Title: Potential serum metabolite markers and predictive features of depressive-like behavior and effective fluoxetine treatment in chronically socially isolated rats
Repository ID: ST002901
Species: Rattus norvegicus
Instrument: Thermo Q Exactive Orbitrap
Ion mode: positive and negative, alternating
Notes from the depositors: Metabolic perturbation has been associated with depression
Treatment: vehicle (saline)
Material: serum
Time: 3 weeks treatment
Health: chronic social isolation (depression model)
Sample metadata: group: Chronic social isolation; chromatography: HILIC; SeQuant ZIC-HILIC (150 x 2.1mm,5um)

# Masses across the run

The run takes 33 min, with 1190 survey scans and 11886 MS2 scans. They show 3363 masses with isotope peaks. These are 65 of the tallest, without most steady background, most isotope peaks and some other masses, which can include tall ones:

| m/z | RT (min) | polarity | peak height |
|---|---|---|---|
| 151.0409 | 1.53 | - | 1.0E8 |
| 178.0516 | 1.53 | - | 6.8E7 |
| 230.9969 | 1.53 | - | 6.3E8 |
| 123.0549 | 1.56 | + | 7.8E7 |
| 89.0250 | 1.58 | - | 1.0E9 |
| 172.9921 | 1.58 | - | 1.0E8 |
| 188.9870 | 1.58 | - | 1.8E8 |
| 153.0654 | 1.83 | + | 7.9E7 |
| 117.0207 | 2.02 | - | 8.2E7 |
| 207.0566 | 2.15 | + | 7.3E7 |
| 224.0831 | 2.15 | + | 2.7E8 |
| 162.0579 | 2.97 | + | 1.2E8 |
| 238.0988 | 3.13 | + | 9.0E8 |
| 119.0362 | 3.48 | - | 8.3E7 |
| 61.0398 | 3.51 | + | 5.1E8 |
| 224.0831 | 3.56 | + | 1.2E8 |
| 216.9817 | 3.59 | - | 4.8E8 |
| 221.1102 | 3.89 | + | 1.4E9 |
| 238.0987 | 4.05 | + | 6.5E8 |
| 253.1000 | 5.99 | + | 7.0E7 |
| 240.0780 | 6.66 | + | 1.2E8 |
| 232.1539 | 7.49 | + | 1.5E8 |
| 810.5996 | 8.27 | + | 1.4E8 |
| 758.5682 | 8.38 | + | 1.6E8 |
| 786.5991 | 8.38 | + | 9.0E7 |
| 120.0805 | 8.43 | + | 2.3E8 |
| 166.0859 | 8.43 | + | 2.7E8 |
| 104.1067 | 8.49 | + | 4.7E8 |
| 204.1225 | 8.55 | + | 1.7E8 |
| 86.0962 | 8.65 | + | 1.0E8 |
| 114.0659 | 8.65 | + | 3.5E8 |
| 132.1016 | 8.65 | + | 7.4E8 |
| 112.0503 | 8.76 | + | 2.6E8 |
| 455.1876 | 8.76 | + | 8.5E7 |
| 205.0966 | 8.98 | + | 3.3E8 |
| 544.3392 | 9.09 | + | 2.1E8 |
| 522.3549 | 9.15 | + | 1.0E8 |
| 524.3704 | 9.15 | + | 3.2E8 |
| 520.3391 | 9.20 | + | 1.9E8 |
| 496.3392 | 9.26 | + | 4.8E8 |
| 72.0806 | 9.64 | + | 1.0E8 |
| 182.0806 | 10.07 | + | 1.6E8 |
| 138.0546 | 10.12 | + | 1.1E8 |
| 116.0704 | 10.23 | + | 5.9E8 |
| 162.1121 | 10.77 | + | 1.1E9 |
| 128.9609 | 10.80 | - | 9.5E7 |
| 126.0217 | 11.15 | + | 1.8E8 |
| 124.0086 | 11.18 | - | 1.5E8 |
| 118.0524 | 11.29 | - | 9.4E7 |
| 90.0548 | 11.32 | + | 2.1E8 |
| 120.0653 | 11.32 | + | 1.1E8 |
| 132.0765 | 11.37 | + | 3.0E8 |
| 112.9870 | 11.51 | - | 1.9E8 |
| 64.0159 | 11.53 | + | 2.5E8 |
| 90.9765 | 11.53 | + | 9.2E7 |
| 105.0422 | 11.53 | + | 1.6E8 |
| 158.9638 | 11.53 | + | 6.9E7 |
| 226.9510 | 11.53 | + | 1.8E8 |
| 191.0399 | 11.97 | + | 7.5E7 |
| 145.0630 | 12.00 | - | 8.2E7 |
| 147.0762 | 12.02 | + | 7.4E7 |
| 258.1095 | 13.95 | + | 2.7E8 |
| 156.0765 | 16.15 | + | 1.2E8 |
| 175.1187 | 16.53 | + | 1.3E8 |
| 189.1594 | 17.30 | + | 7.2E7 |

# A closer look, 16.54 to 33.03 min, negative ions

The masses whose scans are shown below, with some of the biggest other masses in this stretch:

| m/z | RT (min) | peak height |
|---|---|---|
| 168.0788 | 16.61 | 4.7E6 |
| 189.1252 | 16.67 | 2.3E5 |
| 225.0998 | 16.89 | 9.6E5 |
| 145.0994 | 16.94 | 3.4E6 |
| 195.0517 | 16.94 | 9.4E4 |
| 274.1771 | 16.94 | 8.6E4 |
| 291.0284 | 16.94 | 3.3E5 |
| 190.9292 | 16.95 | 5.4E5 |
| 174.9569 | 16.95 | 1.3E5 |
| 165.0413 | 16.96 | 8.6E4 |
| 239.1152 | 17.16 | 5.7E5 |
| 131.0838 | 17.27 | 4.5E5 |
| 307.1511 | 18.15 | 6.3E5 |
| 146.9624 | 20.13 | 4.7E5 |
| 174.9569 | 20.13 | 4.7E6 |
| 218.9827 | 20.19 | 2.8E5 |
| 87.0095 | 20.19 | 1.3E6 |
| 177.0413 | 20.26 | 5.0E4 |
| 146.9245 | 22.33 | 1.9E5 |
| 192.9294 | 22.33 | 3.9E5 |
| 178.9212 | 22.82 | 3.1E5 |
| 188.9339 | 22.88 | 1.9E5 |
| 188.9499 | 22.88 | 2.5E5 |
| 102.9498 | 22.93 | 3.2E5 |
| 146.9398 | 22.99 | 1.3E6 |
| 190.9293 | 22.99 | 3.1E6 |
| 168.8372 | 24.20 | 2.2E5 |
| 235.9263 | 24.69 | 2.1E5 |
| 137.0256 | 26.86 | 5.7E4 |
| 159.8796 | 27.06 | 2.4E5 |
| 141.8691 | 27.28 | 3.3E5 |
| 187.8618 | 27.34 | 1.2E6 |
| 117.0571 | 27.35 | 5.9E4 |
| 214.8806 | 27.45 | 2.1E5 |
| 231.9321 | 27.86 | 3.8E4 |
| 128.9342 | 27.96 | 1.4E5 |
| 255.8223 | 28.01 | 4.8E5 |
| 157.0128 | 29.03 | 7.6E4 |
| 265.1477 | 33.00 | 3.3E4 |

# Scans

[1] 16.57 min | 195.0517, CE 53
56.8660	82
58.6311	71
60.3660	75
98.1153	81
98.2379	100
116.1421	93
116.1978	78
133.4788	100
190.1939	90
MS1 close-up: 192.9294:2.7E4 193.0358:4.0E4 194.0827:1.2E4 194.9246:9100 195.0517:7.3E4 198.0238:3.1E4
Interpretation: Tentative composition C7H7N4O3-. A better scan would help confirm this. Some main peaks are unassigned, so the spectrum may be mixed.

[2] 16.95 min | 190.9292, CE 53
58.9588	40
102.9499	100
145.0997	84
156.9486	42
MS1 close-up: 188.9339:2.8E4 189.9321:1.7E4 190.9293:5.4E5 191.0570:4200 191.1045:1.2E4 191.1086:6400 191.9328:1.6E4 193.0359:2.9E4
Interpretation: Likely inorganic or metal-containing ion.

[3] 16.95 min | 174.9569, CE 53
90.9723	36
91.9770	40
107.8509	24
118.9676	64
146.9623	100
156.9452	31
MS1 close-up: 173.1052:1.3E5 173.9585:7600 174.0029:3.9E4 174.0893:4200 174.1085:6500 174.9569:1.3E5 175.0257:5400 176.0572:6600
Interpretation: Likely inorganic or metal-containing ion. A better scan would help confirm this.

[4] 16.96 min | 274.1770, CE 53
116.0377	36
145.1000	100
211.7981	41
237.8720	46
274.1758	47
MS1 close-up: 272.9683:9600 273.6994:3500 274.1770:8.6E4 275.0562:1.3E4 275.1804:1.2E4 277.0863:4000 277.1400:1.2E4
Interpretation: Tentative composition C12H24N3O4-. A better scan would help confirm this. Some main peaks are unassigned, so the spectrum may be mixed.

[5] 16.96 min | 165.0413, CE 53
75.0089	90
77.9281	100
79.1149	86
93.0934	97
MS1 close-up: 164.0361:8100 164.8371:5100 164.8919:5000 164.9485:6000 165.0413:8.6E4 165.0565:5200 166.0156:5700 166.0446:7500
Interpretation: Tentative composition C6H5N4O2-. Some main peaks are unassigned, so the spectrum may be mixed.

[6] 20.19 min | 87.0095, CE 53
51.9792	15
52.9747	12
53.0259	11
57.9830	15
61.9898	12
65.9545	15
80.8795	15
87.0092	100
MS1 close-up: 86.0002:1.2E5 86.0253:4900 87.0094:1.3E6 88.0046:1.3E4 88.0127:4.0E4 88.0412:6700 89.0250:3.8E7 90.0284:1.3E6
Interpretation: Likely inorganic or metal-containing ion.

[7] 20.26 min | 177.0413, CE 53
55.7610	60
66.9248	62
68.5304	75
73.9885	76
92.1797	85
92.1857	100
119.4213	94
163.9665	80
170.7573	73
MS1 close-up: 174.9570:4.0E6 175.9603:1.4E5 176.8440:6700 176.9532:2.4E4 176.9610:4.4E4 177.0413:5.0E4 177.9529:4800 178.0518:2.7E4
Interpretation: Tentative composition C7H5N4O2-. Some main peaks are unassigned, so the spectrum may be mixed. The spectrum may be mixed.

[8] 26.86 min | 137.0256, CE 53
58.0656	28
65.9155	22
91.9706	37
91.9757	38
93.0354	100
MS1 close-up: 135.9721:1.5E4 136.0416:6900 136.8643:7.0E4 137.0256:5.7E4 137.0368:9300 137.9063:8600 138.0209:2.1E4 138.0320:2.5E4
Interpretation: Mass differences fit CO2 to 93.0354. The spectrum may be mixed.

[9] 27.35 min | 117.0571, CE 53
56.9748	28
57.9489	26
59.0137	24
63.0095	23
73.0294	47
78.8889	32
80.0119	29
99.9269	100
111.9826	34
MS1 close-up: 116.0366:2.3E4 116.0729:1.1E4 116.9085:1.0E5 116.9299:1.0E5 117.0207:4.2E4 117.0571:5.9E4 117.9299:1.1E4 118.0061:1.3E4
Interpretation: Unassigned. The spectrum may be mixed.

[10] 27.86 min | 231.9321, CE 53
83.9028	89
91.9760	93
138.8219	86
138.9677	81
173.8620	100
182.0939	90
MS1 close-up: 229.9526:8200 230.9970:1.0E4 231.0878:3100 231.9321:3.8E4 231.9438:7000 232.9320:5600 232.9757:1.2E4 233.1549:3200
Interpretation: Likely inorganic or metal-containing ion.

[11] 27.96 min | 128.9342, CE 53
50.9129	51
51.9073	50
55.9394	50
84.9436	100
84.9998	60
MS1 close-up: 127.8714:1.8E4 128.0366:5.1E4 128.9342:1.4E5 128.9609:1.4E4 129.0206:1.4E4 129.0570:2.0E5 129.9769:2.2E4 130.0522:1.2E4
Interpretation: Likely inorganic or metal-containing ion. The spectrum may be mixed.

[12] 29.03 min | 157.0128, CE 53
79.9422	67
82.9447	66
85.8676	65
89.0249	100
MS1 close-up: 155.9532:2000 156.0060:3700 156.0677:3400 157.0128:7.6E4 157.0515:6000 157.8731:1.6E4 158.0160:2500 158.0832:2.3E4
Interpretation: Likely inorganic or metal-containing ion.

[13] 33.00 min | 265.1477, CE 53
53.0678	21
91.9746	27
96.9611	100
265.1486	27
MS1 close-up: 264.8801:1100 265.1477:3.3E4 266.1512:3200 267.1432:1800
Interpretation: C12H25O4S-; most likely C12H26O4S as [M-H]-. No structure assigned. Class: Organic sulfuric acids and derivatives.
Assigned peaks: m/z 96.9611 HO4S-; m/z 265.1486 precursor

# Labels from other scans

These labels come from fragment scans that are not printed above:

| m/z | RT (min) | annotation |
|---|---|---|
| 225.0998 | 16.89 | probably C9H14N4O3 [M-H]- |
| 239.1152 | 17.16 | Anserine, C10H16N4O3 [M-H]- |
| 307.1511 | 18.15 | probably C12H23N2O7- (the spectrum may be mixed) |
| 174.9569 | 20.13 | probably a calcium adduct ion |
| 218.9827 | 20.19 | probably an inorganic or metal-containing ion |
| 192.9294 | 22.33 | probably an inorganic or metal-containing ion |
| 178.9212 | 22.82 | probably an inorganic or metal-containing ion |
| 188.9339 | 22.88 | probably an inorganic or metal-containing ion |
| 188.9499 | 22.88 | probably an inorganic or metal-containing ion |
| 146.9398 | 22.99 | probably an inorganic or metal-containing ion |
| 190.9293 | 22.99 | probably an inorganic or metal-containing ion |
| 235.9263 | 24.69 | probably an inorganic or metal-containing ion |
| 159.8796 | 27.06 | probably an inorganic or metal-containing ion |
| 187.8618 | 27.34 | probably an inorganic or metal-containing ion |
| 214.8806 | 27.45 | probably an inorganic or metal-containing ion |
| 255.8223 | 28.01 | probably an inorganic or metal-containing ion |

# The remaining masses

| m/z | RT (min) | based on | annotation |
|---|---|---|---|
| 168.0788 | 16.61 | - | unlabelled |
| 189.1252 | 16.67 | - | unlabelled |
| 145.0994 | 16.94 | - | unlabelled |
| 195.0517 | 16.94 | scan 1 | tentatively C7H7N4O3- (the spectrum may be mixed) |
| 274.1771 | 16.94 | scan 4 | tentatively C12H24N3O4- (the spectrum may be mixed) |
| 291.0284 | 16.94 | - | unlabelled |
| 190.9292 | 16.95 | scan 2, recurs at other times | probably an inorganic or metal-containing ion (perhaps background, or a peak's tail) |
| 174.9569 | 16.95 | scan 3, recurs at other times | probably an inorganic or metal-containing ion (perhaps background, or a peak's tail) |
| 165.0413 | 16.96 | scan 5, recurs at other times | tentatively C6H5N4O2- (the spectrum may be mixed) (perhaps background, or a peak's tail) |
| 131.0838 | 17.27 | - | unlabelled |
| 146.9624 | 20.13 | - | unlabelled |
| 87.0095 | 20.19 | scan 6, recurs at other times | probably an inorganic or metal-containing ion (perhaps background, or a peak's tail) |
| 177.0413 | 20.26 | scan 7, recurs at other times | tentatively C7H5N4O2- (the spectrum may be mixed) (perhaps background, or a peak's tail) |
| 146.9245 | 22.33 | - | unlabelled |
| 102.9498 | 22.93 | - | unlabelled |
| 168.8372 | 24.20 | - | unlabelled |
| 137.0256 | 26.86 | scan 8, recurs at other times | unlabelled (perhaps background, or a peak's tail) |
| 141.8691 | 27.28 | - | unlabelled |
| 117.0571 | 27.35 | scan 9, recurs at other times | unlabelled (perhaps background, or a peak's tail) |
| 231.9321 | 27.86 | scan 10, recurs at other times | probably an inorganic or metal-containing ion (perhaps background, or a peak's tail) |
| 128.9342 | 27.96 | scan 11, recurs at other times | probably an inorganic or metal-containing ion (perhaps background, or a peak's tail) |
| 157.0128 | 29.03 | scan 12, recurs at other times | probably an inorganic or metal-containing ion (perhaps background, or a peak's tail) |
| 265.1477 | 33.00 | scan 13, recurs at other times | probably C12H26O4S [M-H]- (perhaps background, or a peak's tail) |